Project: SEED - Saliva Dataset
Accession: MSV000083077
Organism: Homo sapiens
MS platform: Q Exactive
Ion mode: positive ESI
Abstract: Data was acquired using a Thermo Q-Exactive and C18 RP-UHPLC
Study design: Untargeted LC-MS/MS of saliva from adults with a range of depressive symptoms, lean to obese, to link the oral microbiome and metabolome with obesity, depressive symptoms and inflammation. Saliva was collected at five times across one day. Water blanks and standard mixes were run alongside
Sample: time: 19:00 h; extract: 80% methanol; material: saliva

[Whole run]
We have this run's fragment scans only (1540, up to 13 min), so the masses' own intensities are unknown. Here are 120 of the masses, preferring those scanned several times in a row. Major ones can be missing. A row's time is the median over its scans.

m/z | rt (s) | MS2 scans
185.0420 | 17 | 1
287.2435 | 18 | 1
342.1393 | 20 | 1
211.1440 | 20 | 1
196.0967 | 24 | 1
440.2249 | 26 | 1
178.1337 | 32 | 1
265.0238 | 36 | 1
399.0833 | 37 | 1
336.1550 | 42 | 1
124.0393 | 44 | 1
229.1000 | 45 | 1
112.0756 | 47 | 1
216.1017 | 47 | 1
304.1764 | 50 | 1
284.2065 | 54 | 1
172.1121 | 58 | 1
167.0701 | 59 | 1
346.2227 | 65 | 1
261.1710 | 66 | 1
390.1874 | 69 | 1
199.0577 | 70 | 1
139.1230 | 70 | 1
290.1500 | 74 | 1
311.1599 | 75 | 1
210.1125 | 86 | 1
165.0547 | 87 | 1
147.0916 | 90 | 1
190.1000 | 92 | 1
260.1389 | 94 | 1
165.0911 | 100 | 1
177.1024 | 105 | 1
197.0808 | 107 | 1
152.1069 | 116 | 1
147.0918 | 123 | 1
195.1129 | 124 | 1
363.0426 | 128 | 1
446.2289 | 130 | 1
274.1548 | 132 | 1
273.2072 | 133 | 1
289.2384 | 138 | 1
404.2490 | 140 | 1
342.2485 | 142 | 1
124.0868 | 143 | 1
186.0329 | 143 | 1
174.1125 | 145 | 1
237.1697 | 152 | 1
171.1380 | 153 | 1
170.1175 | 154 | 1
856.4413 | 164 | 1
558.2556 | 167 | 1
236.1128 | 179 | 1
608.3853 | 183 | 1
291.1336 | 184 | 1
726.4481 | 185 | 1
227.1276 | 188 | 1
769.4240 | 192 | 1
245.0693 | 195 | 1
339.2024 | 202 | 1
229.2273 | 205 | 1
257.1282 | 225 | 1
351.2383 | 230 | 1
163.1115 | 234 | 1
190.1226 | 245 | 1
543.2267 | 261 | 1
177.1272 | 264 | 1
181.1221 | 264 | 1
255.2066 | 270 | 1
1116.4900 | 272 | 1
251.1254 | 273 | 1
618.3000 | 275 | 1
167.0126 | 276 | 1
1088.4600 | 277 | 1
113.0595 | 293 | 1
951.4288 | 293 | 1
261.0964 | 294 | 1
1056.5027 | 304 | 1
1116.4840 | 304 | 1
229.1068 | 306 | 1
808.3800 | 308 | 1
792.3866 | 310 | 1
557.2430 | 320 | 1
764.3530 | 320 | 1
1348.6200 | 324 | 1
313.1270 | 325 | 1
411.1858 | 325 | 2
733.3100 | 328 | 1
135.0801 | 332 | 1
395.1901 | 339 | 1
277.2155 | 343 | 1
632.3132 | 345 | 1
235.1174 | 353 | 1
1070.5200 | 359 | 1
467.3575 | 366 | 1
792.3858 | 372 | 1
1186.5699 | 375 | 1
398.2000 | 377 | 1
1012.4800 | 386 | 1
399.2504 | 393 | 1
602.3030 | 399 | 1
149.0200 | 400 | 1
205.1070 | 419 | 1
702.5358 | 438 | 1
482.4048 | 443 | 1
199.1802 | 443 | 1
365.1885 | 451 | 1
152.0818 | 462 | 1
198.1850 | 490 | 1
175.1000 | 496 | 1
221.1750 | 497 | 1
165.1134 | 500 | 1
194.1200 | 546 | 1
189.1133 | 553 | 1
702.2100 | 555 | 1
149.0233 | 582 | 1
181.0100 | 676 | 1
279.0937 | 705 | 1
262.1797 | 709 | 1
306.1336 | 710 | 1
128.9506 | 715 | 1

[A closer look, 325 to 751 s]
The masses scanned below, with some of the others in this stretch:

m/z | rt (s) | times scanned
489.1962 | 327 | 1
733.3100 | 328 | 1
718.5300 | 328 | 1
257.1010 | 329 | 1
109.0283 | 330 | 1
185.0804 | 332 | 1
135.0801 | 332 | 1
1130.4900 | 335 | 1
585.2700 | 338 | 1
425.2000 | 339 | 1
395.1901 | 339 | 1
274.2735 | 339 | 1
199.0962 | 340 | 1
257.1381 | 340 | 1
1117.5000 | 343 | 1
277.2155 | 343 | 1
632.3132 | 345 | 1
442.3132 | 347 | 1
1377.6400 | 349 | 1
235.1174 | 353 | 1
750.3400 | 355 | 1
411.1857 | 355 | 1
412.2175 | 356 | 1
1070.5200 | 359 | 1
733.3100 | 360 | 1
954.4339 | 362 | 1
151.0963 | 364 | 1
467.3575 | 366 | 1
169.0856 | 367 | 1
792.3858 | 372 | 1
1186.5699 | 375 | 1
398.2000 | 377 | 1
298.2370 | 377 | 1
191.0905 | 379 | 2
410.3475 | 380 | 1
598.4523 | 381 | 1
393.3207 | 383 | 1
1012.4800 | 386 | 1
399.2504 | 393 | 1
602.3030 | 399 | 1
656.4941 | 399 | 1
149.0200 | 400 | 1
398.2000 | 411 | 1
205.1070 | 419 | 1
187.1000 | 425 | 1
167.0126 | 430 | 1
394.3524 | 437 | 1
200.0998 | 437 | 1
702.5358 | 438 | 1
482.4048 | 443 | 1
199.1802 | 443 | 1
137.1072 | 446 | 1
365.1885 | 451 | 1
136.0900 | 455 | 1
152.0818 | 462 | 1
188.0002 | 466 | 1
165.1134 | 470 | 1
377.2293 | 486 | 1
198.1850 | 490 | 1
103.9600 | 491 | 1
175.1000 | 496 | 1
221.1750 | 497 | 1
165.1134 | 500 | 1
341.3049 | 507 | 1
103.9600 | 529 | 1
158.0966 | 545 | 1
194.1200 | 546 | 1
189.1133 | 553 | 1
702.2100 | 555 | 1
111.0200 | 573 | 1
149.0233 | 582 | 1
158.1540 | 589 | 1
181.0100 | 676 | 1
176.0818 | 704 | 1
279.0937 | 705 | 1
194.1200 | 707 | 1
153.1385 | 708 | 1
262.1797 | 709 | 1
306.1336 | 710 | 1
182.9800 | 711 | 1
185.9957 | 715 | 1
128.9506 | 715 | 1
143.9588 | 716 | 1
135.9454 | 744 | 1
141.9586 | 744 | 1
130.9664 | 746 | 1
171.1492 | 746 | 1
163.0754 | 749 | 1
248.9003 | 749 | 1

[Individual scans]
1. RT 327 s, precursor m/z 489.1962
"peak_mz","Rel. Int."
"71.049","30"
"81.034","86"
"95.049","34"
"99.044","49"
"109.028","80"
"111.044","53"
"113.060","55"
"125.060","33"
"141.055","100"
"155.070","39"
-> Best ion formula, uncertain: C22H33O12+.
Peak assignments:
71.049 C4H7O+
81.034 C5H5O+
95.049 C6H7O+
99.044 C5H7O2+
109.028 C6H5O2+
111.044 C6H7O2+
113.060 C6H9O2+
125.060 C7H9O2+
141.055 C7H9O3+
155.070 C8H11O3+

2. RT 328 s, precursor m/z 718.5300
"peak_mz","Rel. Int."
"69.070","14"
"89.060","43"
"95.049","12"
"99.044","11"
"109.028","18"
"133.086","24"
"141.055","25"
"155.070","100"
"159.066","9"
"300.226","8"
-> Best ion formula, uncertain: C35H76NO13+.
Peak assignments:
69.070 C5H9+
89.060 C4H9O2+
95.049 C6H7O+
99.044 C5H7O2+
109.028 C6H5O2+
133.086 C6H13O3+
141.055 C7H9O3+
155.070 C8H11O3+
159.066 C7H11O4+

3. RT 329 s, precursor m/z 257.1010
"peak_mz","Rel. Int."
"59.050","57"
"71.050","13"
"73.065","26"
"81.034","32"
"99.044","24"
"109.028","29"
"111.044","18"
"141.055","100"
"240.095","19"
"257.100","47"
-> Tentative formulas, best first: C12H17O6+ 0.72. Top candidate: [M+H]+ of C12H16O6. Under C12H17O6+: assigned ions: 141.055 C7H9O3+, 111.044 C6H7O2+, 109.028 C6H5O2+, 99.044 C5H7O2+, 81.034 C5H5O+, 73.065 C4H9O+, 71.050 C4H7O+, 59.050 C3H7O+. Mass differences fit C6H10O4 to 111.044.

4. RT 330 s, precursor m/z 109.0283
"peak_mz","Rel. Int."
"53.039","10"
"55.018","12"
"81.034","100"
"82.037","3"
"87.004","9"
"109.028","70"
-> Ion formula C6H5O2+; adduct and structure open.
Peak assignments:
53.039 C4H5+ (loss of C2O2)
55.018 C3H3O+ (loss of C3H2O)
81.034 C5H5O+ (loss of CO)
109.028 C6H5O2+ precursor

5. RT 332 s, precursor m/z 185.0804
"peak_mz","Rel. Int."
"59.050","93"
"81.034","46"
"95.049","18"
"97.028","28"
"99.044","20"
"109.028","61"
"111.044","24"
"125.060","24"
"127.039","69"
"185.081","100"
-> Ion formula C9H13O4+; adduct and structure open.
Peak assignments:
59.050 C3H7O+ (loss of C6H6O3)
81.034 C5H5O+ (loss of C4H8O3)
95.049 C6H7O+ (loss of C3H6O3)
97.028 C5H5O2+ (loss of C4H8O2)
99.044 C5H7O2+ (loss of C4H6O2)
109.028 C6H5O2+ (loss of C3H8O2)
111.044 C6H7O2+ (loss of C3H6O2)
125.060 C7H9O2+ (loss of C2H4O2)
127.039 C6H7O3+ (loss of C3H6O)
185.081 C9H13O4+ precursor

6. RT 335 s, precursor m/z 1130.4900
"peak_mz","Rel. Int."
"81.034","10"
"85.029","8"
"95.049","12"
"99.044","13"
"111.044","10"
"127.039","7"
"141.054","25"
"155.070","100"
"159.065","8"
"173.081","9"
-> Low-mass fragments fit 155.070 C8H11O3+, 141.054 C7H9O3+, 127.039 C6H7O3+, 111.044 C6H7O2+, 99.044 C5H7O2+, 95.049 C6H7O+, 85.029 C4H5O2+, 81.034 C5H5O+.

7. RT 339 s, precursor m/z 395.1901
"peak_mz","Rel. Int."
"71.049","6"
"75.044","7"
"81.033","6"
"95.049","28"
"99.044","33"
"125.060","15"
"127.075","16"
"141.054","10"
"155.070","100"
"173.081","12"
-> Ion C17H31O10+, likely [M+H]+ of C17H30O10; structure open.
Structure candidates for C17H30O10 [M+H]+, most likely first:
COCC1OC(OC2C3COC(O3)C(OC)C2OC)C(OC)C(OC)C1O (in silico) (10%)
COCC1OC(OC2C3COC(O3)C(O)C2OC)C(OC)C(OC)C1OC (in silico) (3%)
COCC1OC(OC2C=C(OC)C(O)OC2CO)C(OC)C(OC)C1OC (3%)
COCC1OC(OC2C3COC(O3)C(OC)C2OC)C(O)C(OC)C1OC (in silico) (3%)
not listed (81%)
Peak assignments:
71.049 C4H7O+
75.044 C3H7O2+
81.033 C5H5O+
95.049 C6H7O+
99.044 C5H7O2+
125.060 C7H9O2+
127.075 C7H11O2+
141.054 C7H9O3+
155.070 C8H11O3+
173.081 C8H13O4+

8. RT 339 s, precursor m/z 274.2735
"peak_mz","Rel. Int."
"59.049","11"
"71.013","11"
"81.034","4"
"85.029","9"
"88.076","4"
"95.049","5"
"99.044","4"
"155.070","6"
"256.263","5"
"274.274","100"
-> Ion formula C16H36NO2+; adduct and structure open.

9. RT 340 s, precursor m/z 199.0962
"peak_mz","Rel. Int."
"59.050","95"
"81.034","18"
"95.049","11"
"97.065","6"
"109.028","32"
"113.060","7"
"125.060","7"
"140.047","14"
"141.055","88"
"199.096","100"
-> Ion formula C10H15O4+; adduct and structure open.
Peak assignments:
59.050 C3H7O+ (loss of C7H8O3)
81.034 C5H5O+ (loss of C5H10O3)
95.049 C6H7O+ (loss of C4H8O3)
97.065 C6H9O+ (loss of C4H6O3)
109.028 C6H5O2+ (loss of C4H10O2)
113.060 C6H9O2+ (loss of C4H6O2)
125.060 C7H9O2+ (loss of C3H6O2)
140.047 C7H8O3+•
141.055 C7H9O3+ (loss of C3H6O)
199.096 C10H15O4+ precursor

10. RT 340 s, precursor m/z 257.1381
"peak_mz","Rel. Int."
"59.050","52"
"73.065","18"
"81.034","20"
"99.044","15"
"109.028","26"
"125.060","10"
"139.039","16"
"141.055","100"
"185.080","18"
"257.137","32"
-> Tentative formulas, best first: C13H21O5+ 0.80. Top candidate: [M+H]+ of C13H20O5. Under C13H21O5+: peaks explained: 185.080 C9H13O4+, 141.055 C7H9O3+, 139.039 C7H7O3+, 125.060 C7H9O2+, 109.028 C6H5O2+, 99.044 C5H7O2+, 81.034 C5H5O+, 73.065 C4H9O+, 59.050 C3H7O+.

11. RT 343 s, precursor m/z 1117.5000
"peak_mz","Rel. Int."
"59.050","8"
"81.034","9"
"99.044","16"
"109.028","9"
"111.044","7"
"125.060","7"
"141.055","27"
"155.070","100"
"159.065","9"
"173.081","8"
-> Best ion formula, uncertain: C60H77O20+.
Peak assignments:
59.050 C3H7O+
81.034 C5H5O+
99.044 C5H7O2+
109.028 C6H5O2+
111.044 C6H7O2+
125.060 C7H9O2+
141.055 C7H9O3+
155.070 C8H11O3+
159.065 C7H11O4+
173.081 C8H13O4+

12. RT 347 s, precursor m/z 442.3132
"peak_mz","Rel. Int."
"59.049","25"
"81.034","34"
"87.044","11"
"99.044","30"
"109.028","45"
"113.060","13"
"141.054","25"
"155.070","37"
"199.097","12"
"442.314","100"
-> Low-mass fragments fit 141.054 C7H9O3+, 113.060 C6H9O2+, 109.028 C6H5O2+, 99.044 C5H7O2+, 87.044 C4H7O2+, 81.034 C5H5O+, 59.049 C3H7O+.

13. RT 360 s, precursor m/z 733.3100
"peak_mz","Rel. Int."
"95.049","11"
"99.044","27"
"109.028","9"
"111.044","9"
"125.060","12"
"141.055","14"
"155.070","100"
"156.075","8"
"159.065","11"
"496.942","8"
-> Low-mass fragments fit 155.070 C8H11O3+, 141.055 C7H9O3+, 125.060 C7H9O2+, 111.044 C6H7O2+, 109.028 C6H5O2+, 99.044 C5H7O2+, 95.049 C6H7O+.

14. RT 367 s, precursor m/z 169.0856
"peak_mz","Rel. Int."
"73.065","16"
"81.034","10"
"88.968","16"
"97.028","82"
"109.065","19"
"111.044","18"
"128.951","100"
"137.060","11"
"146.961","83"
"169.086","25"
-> Ion C9H13O3+, likely [M+H]+ of C9H12O3; structure open.

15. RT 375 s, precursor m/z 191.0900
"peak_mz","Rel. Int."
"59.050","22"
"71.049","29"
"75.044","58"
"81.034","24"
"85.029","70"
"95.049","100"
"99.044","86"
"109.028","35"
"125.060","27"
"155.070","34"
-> Low-mass fragments fit 125.060 C7H9O2+, 99.044 C5H7O2+, 85.029 C4H5O2+, 75.044 C3H7O2+, 71.049 C4H7O+, 59.050 C3H7O+.

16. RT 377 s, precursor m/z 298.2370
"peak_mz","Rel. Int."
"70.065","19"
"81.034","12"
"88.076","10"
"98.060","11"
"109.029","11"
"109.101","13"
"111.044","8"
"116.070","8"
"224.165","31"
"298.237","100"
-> Ion formula C17H32NO3+; adduct and structure open.
Peak assignments:
70.065 C4H8N+
81.034 C5H5O+
88.076 C4H10NO+
98.060 C5H8NO+
109.029 C6H5O2+
109.101 C8H13+ (loss of C9H19NO3)
111.044 C6H7O2+ (loss of C11H25NO)
116.070 C5H10NO2+ (loss of C12H22O)
224.165 C13H22NO2+ (loss of C4H10O)
298.237 C17H32NO3+ precursor

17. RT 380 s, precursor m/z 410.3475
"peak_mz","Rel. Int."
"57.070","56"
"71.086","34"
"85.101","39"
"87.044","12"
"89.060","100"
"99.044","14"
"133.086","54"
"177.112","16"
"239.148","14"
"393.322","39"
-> [M+NH4]+ of C21H44O6; a weak lead is 2-[2-[2-[2-(2-undecoxyethoxy)ethoxy]ethoxy]ethoxy]ethanol, CCCCCCCCCCCOCCOCCOCCOCCOCCO or something close to it. Class: Organooxygen compounds.
Peak assignments:
57.070 C4H9+
71.086 C5H11+
85.101 C6H13+
87.044 C4H7O2+
99.044 C5H7O2+
393.322 C21H45O6+ (loss of NH3)

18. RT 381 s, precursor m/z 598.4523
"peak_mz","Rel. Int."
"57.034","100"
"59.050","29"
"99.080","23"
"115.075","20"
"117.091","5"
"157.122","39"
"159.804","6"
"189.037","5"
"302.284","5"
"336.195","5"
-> Ion C30H64NO10+, likely [M+NH4]+ of C30H60O10; structure open. Class: Organooxygen compounds.
Structure candidates for C30H60O10 [M+NH4]+, most likely first:
C=CCOCC(C)OCC(C)OCC(C)OCC(C)OCC(C)OCC(C)OCC(C)OCC(C)OCC(C)O (in silico) (18%)
C=CCOC(C)COC(C)COC(C)COC(C)COC(C)COC(C)COC(C)COC(C)COC(C)CO (in silico) (5%)
not listed (77%)
Peak assignments:
57.034 C3H5O+
59.050 C3H7O+
99.080 C6H11O+
115.075 C6H11O2+
117.091 C6H13O2+
157.122 C9H17O2+
302.284 C21H36N+

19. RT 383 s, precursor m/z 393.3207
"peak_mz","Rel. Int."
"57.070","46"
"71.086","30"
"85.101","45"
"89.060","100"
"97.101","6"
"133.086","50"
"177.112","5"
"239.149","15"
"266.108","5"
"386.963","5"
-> Comes out with scan 17, and together they fit one molecule, C21H44O6, as [M+NH4]+ there and [M+H]+ here. The ion is then C21H45O6+.
Peak assignments:
57.070 C4H9+
71.086 C5H11+
85.101 C6H13+
97.101 C7H13+
239.149 C10H23O6+ (loss of C11H22)

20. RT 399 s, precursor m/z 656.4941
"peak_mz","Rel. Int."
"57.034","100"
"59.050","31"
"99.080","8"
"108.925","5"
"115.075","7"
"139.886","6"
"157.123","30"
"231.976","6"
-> Ion C33H70NO11+, likely [M+NH4]+ of C33H66O11; structure open. Class: Organooxygen compounds.
Structure candidates for C33H66O11 [M+NH4]+, most likely first:
C=CCOCC(C)OCC(C)OCC(C)OCC(C)OCC(C)OCC(C)OCC(C)OCC(C)OCC(C)OCC(C)O (in silico) (10%)
C=CCOC(C)COC(C)COC(C)COC(C)COC(C)COC(C)COC(C)COC(C)COC(C)COC(C)CO (in silico) (8%)
CCC(C)(C)C(=O)OCC(C)OCC(C)OCC(C)OCC(C)OCC(C)OCC(C)OCC(C)OCC(C)OCC(C)O (3%)
C=CCOCCCOCCCOCCCOCCCOCCCOCCCOCCCOCCCOCCCOCC(C)O (3%)
not listed (76%)
Peak assignments:
57.034 C3H5O+
59.050 C3H7O+
99.080 C6H11O+
115.075 C6H11O2+
157.123 C9H17O2+

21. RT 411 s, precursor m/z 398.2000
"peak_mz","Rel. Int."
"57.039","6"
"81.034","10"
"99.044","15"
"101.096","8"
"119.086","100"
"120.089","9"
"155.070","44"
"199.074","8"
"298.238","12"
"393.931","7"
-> Low-mass fragments fit 155.070 C8H11O3+, 119.086 C9H11+, 101.096 C6H13O+, 99.044 C5H7O2+, 81.034 C5H5O+.

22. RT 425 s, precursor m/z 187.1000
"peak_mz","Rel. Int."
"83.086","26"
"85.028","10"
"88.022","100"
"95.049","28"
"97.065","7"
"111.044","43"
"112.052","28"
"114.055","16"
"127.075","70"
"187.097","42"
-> Low-mass fragments fit 83.086 C6H11+.

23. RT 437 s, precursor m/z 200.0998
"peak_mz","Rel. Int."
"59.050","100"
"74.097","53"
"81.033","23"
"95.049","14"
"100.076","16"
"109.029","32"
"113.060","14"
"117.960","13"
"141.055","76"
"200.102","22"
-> Ion formula C10H15O4+; adduct and structure open. What was isolated is the M+1 isotope of that ion.

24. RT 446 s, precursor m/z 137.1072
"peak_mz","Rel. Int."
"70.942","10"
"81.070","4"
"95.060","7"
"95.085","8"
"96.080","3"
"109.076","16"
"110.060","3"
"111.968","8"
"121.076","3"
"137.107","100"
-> Ion formula C8H13N2+; adduct and structure open.
Peak assignments:
81.070 C6H9+ (loss of C2H4N2)
95.060 C5H7N2+ (loss of C3H6)
95.085 C7H11+ (loss of CH2N2)
96.080 C6H10N+ (loss of C2H3N)
109.076 C6H9N2+ (loss of C2H4)
121.076 C7H9N2+ (loss of CH4)
137.107 C8H13N2+ precursor

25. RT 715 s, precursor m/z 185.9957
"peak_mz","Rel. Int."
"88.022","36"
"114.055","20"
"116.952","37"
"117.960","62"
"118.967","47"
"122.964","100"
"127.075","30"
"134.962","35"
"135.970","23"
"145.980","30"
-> Likely inorganic or metal-containing ion.

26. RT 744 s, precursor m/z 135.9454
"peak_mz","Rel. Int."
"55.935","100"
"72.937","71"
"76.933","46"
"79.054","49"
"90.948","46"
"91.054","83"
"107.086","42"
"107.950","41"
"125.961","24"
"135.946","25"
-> Likely inorganic or metal-containing ion.

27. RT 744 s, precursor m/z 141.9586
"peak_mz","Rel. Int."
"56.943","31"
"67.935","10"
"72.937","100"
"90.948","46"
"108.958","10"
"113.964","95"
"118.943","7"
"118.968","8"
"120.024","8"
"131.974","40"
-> Likely inorganic or metal-containing ion.

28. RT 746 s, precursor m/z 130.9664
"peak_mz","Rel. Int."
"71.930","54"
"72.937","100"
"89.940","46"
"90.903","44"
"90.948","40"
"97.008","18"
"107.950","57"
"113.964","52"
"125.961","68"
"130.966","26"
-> Likely inorganic or metal-containing ion.

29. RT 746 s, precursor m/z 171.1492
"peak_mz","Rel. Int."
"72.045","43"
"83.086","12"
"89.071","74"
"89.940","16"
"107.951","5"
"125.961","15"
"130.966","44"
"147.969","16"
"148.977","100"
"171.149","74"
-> Best ion formula, uncertain: C9H19N2O+.

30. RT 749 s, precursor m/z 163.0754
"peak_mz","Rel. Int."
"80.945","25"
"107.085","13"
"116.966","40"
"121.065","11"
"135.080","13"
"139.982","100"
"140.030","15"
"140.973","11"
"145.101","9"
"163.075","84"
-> Best ion formula, uncertain: C10H11O2+.

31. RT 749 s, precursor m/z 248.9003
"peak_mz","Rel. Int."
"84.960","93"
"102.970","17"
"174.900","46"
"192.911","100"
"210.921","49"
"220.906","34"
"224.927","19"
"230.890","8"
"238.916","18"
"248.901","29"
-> Likely inorganic or metal-containing ion.

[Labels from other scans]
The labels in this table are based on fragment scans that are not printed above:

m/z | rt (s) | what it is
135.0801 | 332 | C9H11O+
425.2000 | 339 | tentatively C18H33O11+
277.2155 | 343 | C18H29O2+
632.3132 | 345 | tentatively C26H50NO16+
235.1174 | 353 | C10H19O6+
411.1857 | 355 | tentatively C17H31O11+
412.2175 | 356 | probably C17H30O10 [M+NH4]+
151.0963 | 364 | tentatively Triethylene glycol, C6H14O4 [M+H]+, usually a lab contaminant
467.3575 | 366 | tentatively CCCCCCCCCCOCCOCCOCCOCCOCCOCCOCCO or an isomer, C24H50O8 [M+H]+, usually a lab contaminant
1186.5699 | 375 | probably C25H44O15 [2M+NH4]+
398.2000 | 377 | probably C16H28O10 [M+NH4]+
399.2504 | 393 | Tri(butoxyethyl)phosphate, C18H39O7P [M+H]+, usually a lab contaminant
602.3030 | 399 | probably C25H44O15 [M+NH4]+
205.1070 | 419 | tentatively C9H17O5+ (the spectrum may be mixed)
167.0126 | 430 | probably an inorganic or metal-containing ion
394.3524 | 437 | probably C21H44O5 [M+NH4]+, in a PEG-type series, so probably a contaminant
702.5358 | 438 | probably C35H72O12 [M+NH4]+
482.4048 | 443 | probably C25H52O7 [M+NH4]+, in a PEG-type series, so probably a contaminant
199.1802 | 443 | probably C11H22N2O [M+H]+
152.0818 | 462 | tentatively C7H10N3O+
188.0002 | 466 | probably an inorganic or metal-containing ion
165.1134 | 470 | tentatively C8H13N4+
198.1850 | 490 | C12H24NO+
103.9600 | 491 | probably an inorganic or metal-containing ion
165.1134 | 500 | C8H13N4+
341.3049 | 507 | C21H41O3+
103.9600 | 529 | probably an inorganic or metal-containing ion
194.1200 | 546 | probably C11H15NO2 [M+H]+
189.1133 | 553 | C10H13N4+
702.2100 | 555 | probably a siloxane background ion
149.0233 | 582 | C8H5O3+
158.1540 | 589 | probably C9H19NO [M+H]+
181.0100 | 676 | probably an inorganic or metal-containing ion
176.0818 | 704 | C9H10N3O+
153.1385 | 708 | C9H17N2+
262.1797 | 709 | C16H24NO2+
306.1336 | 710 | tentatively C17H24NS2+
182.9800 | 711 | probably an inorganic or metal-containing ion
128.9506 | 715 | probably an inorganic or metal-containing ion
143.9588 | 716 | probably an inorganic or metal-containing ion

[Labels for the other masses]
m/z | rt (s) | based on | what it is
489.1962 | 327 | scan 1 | tentatively C22H33O12+
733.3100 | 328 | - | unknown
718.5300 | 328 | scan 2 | tentatively C35H76NO13+
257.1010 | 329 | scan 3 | unknown
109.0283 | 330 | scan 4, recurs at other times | C6H5O2+ (perhaps background, or a peak's tail)
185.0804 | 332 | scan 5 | C9H13O4+
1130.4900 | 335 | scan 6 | unknown
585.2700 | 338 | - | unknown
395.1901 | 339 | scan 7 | probably C17H30O10 [M+H]+
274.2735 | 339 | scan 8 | probably C16H36NO2+
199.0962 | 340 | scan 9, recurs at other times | C10H15O4+ (perhaps background, or a peak's tail)
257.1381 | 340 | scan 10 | unknown
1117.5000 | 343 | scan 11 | tentatively C60H77O20+
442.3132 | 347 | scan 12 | unknown
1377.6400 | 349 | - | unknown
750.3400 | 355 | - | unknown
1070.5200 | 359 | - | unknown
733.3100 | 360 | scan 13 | unknown
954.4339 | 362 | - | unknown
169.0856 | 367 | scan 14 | probably C9H12O3 [M+H]+
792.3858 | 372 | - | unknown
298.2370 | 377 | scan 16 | C17H32NO3+
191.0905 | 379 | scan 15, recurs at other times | unknown (perhaps background, or a peak's tail)
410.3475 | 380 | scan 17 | tentatively 2-[2-[2-[2-(2-undecoxyethoxy)ethoxy]ethoxy]ethoxy]ethanol or an isomer, C21H44O6 [M+NH4]+, usually a lab contaminant
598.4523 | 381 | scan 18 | probably C30H60O10 [M+NH4]+
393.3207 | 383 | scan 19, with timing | probably [M+H]+ of the molecule that gives 410.3475 (C21H44O6), usually a lab contaminant
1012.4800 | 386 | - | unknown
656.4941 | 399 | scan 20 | probably C33H66O11 [M+NH4]+
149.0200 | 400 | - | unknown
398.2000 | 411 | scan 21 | unknown
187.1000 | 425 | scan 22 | unknown
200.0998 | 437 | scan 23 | perhaps an isotope peak of C10H15O4+
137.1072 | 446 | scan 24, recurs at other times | C8H13N2+ (perhaps background, or a peak's tail)
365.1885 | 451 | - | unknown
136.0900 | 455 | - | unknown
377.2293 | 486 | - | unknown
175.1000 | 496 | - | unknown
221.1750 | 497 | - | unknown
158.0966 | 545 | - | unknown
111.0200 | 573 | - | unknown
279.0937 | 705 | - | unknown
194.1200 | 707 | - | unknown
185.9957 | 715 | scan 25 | probably an inorganic or metal-containing ion
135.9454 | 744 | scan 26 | probably an inorganic or metal-containing ion
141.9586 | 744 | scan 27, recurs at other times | probably an inorganic or metal-containing ion (perhaps background, or a peak's tail)
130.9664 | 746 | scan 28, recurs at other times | probably an inorganic or metal-containing ion (perhaps background, or a peak's tail)
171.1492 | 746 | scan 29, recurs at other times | tentatively C9H19N2O+ (perhaps background, or a peak's tail)
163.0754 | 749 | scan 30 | tentatively C10H11O2+
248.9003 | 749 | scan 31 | probably an inorganic or metal-containing ion

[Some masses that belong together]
- At 380 s, 2 masses probably come from one molecule, tentatively 2-[2-[2-[2-(2-undecoxyethoxy)ethoxy]ethoxy]ethoxy]ethanol or an isomer (C21H44O6), usually a lab contaminant: 410.3475 [M+NH4]+ and 393.3207 [M+H]+.